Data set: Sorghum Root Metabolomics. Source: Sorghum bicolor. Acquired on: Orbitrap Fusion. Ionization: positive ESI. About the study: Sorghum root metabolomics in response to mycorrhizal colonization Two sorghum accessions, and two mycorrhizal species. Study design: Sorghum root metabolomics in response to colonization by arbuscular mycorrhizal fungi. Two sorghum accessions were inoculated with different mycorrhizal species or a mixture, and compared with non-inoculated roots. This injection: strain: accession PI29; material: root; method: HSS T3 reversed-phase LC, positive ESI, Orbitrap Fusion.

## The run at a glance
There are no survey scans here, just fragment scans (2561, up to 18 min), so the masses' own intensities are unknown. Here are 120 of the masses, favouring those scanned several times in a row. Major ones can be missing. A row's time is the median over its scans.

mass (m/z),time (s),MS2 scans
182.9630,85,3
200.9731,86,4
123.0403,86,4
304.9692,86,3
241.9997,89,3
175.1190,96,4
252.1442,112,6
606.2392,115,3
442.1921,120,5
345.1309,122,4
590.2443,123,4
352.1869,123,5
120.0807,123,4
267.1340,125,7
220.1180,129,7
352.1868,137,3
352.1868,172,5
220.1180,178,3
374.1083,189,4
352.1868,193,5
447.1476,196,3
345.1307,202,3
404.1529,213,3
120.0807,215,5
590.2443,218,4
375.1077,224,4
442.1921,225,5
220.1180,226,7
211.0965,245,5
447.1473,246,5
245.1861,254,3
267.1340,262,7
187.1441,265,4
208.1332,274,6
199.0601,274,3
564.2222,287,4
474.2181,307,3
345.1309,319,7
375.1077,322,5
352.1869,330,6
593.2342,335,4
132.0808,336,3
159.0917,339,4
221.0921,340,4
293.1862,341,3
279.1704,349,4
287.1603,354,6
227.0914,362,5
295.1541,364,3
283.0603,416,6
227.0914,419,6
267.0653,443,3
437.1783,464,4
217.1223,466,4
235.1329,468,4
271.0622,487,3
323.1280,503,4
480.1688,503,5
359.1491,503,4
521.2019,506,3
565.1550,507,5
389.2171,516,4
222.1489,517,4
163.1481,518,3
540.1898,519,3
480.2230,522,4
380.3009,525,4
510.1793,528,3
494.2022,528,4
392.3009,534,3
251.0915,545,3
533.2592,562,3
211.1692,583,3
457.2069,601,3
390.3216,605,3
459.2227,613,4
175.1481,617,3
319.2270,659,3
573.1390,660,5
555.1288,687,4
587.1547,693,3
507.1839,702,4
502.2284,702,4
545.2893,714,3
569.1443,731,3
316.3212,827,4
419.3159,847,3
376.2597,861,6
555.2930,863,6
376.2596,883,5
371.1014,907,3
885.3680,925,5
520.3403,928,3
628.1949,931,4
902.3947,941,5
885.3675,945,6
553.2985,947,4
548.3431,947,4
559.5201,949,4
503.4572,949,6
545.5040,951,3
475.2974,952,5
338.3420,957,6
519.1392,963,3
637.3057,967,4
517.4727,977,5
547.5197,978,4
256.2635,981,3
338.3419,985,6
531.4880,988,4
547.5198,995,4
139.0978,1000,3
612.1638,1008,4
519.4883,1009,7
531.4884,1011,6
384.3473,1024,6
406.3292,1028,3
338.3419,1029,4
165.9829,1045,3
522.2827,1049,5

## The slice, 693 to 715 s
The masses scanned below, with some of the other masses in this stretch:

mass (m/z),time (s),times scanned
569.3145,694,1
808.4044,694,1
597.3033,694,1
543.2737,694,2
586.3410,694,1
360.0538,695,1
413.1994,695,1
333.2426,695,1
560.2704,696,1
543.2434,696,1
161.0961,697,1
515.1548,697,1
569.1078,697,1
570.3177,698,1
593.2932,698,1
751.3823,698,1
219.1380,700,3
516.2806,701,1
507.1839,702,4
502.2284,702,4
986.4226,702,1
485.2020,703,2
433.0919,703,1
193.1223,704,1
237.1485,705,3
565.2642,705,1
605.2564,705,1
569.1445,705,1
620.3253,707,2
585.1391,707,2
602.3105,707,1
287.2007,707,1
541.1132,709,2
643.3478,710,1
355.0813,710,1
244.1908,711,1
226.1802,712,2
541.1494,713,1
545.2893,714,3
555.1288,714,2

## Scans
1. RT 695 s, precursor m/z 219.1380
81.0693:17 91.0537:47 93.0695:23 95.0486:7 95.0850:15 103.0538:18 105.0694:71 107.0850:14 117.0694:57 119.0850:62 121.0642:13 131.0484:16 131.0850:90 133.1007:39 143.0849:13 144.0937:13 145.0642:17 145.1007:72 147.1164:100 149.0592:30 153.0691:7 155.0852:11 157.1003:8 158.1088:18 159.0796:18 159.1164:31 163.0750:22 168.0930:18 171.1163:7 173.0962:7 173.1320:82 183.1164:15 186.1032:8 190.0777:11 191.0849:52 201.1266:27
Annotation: Ion formula C14H19O2+; adduct and structure open.
Peak assignments:
  201.1266 C14H17O+ (H2O lost)
  183.1164 C14H15+ (2 H2O lost)
  173.1320 C13H17+ (CH2O2 lost)
  173.0962 C12H13O+ (C2H6O lost)
  171.1163 C13H15+ (CH4O2 lost)
  168.0930 C13H12+•
  163.0750 C10H11O2+ (C4H8 lost)
  159.1164 C12H15+ (C2H4O2 lost)
  159.0796 C11H11O+ (C3H8O lost)
  158.1088 C12H14+•
  157.1003 C12H13+ (C2H6O2 lost)
  155.0852 C12H11+
  153.0691 C12H9+
  149.0592 C9H9O2+ (C5H10 lost)
  147.1164 C11H15+ (C3H4O2 lost)
  145.1007 C11H13+ (C3H6O2 lost)
  145.0642 C10H9O+ (C4H10O lost)
  144.0937 C11H12+•
  143.0849 C11H11+ (C3H8O2 lost)
  133.1007 C10H13+ (C4H6O2 lost)
  131.0850 C10H11+ (C4H8O2 lost)
  131.0484 C9H7O+ (C5H12O lost)
  121.0642 C8H9O+ (C6H10O lost)
  119.0850 C9H11+
  117.0694 C9H9+
  107.0850 C8H11+
  105.0694 C8H9+
  103.0538 C8H7+
  95.0850 C7H11+
  95.0486 C6H7O+
  93.0695 C7H9+
  91.0537 C7H7+
  81.0693 C6H9+

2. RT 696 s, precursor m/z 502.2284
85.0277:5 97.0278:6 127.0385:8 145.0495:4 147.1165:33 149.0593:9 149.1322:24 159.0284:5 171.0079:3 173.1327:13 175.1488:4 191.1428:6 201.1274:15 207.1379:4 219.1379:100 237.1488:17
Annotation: Likely formula C23H32O11 ([M+NH4]+, ion C23H36NO11+).
Peak assignments:
  219.1379 C14H19O2+
  201.1274 C14H17O+
  191.1428 C13H19O+
  173.1327 C13H17+
  159.0284 C6H7O5+
  149.1322 C11H17+
  149.0593 C9H9O2+
  147.1165 C11H15+
  145.0495 C6H9O4+
  127.0385 C6H7O3+
  97.0278 C5H5O2+
  85.0277 C4H5O2+

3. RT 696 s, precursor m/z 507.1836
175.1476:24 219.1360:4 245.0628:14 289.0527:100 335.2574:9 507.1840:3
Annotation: Appears at about the same time as scan 2, and together they fit one molecule, C23H32O11, as [M+NH4]+ there and [M+Na]+ here. So this ion is probably C23H32NaO11+.
Peak assignments:
  507.1840 precursor
  289.0527 C9H14NaO9+
  245.0628 C8H14NaO7+
  175.1476 C13H19+

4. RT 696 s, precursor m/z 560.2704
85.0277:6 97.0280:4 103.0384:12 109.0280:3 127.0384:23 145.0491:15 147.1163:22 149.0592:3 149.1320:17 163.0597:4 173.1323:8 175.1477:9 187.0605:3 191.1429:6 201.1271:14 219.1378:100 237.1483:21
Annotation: Likely formula C26H38O12 ([M+NH4]+, ion C26H42NO12+).
Peak assignments:
  237.1483 C14H21O3+
  219.1378 C14H19O2+
  201.1271 C14H17O+
  191.1429 C13H19O+
  175.1477 C13H19+
  173.1323 C13H17+
  163.0597 C6H11O5+
  149.1320 C11H17+
  147.1163 C11H15+
  145.0491 C6H9O4+
  127.0384 C6H7O3+
  103.0384 C4H7O3+
  85.0277 C4H5O2+

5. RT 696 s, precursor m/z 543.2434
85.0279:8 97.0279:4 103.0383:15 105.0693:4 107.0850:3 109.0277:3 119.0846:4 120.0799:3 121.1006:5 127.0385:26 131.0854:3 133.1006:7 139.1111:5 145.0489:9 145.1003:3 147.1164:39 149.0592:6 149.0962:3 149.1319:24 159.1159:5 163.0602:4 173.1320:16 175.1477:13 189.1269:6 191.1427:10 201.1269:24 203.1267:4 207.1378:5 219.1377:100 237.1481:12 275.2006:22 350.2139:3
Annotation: Appears at about the same time as scan 4, and the two masses fit one molecule, C26H38O12, as [M+NH4]+ there and [M+H]+ here. That would make the ion C26H39O12+.
Peak assignments:
  275.2006 C18H27O2+
  237.1481 C14H21O3+
  219.1377 C14H19O2+
  207.1378 C13H19O2+
  203.1267 C10H19O4+
  201.1269 C14H17O+
  191.1427 C13H19O+
  189.1269 C13H17O+
  175.1477 C13H19+
  173.1320 C13H17+
  159.1159 C12H15+
  149.1319 C11H17+
  149.0592 C9H9O2+
  147.1164 C11H15+
  145.0489 C6H9O4+
  139.1111 C9H15O+
  133.1006 C10H13+
  127.0385 C6H7O3+
  121.1006 C9H13+
  119.0846 C9H11+
  105.0693 C8H9+
  103.0383 C4H7O3+
  85.0279 C4H5O2+

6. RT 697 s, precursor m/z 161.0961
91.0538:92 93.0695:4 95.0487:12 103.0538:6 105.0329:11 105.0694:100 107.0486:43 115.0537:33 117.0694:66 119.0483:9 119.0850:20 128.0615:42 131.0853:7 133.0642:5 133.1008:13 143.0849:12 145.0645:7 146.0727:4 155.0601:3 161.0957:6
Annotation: Ion formula C11H13O+; adduct and structure open.
Peak assignments:
  161.0957 precursor
  145.0645 C10H9O+ (CH4 lost)
  143.0849 C11H11+ (H2O lost)
  133.1008 C10H13+ (CO lost)
  133.0642 C9H9O+ (C2H4 lost)
  131.0853 C10H11+ (CH2O lost)
  128.0615 C10H8+•
  119.0850 C9H11+ (C2H2O lost)
  119.0483 C8H7O+ (C3H6 lost)
  117.0694 C9H9+ (C2H4O lost)
  115.0537 C9H7+ (C2H6O lost)
  107.0486 C7H7O+ (C4H6 lost)
  105.0694 C8H9+ (C3H4O lost)
  105.0329 C7H5O+ (C4H8 lost)
  103.0538 C8H7+ (C3H6O lost)
  95.0487 C6H7O+ (C5H6 lost)
  91.0538 C7H7+ (C4H6O lost)

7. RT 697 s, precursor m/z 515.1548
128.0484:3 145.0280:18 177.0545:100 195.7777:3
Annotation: Ion formula C26H27O11+; adduct and structure open.
Peak assignments:
  177.0545 C10H9O3+
  145.0280 C9H5O2+

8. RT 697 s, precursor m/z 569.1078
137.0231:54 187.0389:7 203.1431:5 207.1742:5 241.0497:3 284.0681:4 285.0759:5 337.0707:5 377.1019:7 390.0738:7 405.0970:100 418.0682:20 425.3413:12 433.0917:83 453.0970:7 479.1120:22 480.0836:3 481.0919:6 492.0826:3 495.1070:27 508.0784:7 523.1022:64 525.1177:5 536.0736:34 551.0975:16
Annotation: Likely formula C31H20O11 ([M+H]+, ion C31H21O11+).

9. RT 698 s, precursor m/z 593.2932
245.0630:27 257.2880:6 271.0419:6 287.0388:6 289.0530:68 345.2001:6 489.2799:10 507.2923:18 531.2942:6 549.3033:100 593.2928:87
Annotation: Ion formula C29H46NaO11+; adduct and structure open. Likely class: Prenol lipids.
Peak assignments:
  593.2928 precursor
  507.2923 C26H44NaO8+ (C3H2O3 lost)
  489.2799 C26H42NaO7+
  289.0530 C9H14NaO9+
  287.0388 C11H11O9+
  271.0419 C9H12NaO8+
  245.0630 C8H14NaO7+

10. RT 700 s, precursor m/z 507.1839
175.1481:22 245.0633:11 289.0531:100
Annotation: Elutes with scan 2, and together they fit one molecule, C23H32O11, as [M+NH4]+ there and [M+Na]+ here. So this ion is probably C23H32NaO11+.

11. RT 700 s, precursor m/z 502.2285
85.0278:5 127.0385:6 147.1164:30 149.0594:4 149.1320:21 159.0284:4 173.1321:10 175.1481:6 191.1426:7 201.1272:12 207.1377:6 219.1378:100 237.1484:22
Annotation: Likely formula C23H32O11 ([M+NH4]+, ion C23H36NO11+).
Peak assignments:
  237.1484 C14H21O3+
  219.1378 C14H19O2+
  207.1377 C13H19O2+
  201.1272 C14H17O+
  191.1426 C13H19O+
  175.1481 C13H19+
  173.1321 C13H17+
  149.1320 C11H17+
  147.1164 C11H15+
  127.0385 C6H7O3+
  85.0278 C4H5O2+

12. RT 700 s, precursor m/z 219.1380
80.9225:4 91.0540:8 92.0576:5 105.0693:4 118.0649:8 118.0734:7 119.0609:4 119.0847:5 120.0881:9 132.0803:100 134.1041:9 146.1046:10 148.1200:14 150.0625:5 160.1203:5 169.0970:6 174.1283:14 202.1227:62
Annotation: Ion formula C14H19O2+; adduct and structure open. This scan alone may not settle the call. Much of the strong signal is not assigned to this ion.

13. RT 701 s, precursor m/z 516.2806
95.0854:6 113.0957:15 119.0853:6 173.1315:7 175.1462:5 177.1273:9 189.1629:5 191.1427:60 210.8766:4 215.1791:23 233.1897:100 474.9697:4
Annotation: Ion formula probably C25H42NO10+.
Peak assignments:
  233.1897 C16H25O+
  215.1791 C16H23+
  191.1427 C13H19O+
  189.1629 C14H21+
  177.1273 C12H17O+
  173.1315 C13H17+
  119.0853 C9H11+
  113.0957 C7H13O+
  95.0854 C7H11+

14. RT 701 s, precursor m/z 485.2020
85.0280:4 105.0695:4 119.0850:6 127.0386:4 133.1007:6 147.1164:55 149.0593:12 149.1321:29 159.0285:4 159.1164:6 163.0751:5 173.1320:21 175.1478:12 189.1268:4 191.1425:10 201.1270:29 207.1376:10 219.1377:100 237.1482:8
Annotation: Appears at about the same time as scan 2, and together they fit one molecule, C23H32O11, as [M+NH4]+ there and [M+H]+ here. That would make the ion C23H33O11+.
Peak assignments:
  237.1482 C14H21O3+
  219.1377 C14H19O2+
  207.1376 C13H19O2+
  201.1270 C14H17O+
  191.1425 C13H19O+
  175.1478 C13H19+
  173.1320 C13H17+
  163.0751 C10H11O2+
  159.1164 C12H15+
  159.0285 C6H7O5+
  149.1321 C11H17+
  149.0593 C9H9O2+
  147.1164 C11H15+
  133.1007 C10H13+
  127.0386 C6H7O3+
  119.0850 C9H11+

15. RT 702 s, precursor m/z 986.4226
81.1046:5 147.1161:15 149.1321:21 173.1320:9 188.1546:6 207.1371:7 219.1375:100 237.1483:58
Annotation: Comes out with scan 2, and the two masses fit one molecule, C23H32O11, as [M+NH4]+ there and [2M+NH4]+ here. From this scan alone: Low-mass fragments fit 173.1320 C13H17+, 149.1321 C11H17+, 147.1161 C11H15+.

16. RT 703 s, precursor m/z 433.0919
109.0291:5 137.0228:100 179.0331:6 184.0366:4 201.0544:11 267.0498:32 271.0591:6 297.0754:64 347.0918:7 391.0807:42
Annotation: Likely formula C24H16O8 ([M+H]+, ion C24H17O8+).
Peak assignments:
  391.0807 C22H15O7+ (C2H2O lost)
  297.0754 C17H13O5+
  271.0591 C15H11O5+
  267.0498 C12H11O7+
  201.0544 C12H9O3+
  179.0331 C9H7O4+
  137.0228 C7H5O3+

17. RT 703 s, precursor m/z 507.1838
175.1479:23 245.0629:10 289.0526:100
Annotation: Comes out with scan 2, and together they fit one molecule, C23H32O11, as [M+NH4]+ there and [M+Na]+ here. So this ion is probably C23H32NaO11+.
Peak assignments:
  289.0526 C9H14NaO9+
  245.0629 C8H14NaO7+
  175.1479 C13H19+

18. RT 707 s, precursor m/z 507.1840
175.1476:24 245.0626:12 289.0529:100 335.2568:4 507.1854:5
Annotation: Elutes with scan 2, and together they fit one molecule, C23H32O11, as [M+NH4]+ there and [M+Na]+ here. So this ion is probably C23H32NaO11+.
Peak assignments:
  507.1854 precursor
  289.0529 C9H14NaO9+
  245.0626 C8H14NaO7+
  175.1476 C13H19+

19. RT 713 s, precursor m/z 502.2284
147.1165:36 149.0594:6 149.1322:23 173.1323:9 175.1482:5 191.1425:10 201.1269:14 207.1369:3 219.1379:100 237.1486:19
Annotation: Likely formula C23H32O11 ([M+NH4]+, ion C23H36NO11+).
Peak assignments:
  237.1486 C14H21O3+
  219.1379 C14H19O2+
  201.1269 C14H17O+
  191.1425 C13H19O+
  175.1482 C13H19+
  173.1323 C13H17+
  149.1322 C11H17+
  149.0594 C9H9O2+
  147.1165 C11H15+

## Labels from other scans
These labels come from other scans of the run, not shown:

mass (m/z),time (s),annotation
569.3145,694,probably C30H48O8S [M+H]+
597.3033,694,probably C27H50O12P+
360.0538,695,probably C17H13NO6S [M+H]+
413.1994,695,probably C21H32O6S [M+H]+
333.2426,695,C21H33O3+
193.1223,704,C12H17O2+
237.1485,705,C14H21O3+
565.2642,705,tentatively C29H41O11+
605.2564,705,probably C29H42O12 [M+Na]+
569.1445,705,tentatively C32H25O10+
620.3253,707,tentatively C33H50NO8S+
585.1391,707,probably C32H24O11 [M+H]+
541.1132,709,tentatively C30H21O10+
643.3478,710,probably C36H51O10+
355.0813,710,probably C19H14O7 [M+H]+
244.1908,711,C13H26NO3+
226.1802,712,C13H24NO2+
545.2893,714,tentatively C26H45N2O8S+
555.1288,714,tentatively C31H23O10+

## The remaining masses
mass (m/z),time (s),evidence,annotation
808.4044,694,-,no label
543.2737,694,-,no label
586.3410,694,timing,probably [M+NH4]+ of the molecule that gives 569.3145 (C30H48O8S)
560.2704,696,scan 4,probably C26H38O12 [M+NH4]+
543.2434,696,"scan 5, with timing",probably [M+H]+ of the molecule that gives 560.2704 (C26H38O12)
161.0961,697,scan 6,C11H13O+
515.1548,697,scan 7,C26H27O11+
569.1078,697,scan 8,probably C31H20O11 [M+H]+
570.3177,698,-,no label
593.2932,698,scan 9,C29H46NaO11+
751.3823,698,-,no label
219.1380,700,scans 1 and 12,C14H19O2+
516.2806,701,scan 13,tentatively C25H42NO10+
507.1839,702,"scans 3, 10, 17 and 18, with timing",probably [M+Na]+ of the molecule that gives 502.2284 (C23H32O11)
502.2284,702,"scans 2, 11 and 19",probably C23H32O11 [M+NH4]+
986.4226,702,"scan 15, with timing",probably [2M+NH4]+ of the molecule that gives 502.2284 (C23H32O11)
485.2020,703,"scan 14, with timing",probably [M+H]+ of the molecule that gives 502.2284 (C23H32O11)
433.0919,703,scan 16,probably C24H16O8 [M+H]+
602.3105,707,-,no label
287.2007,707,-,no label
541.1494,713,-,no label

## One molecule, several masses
- At 694 s, 2 masses probably come from one molecule, C30H48O8S: 569.3145 [M+H]+ and 586.3410 [M+NH4]+.
- At 696 s, 2 masses probably come from one molecule, C26H38O12: 560.2704 [M+NH4]+ and 543.2434 [M+H]+.
- At 702 s, 4 masses probably come from one molecule, C23H32O11: 502.2284 [M+NH4]+, 485.2020 [M+H]+, 507.1839 [M+Na]+ and 986.4226 [2M+NH4]+.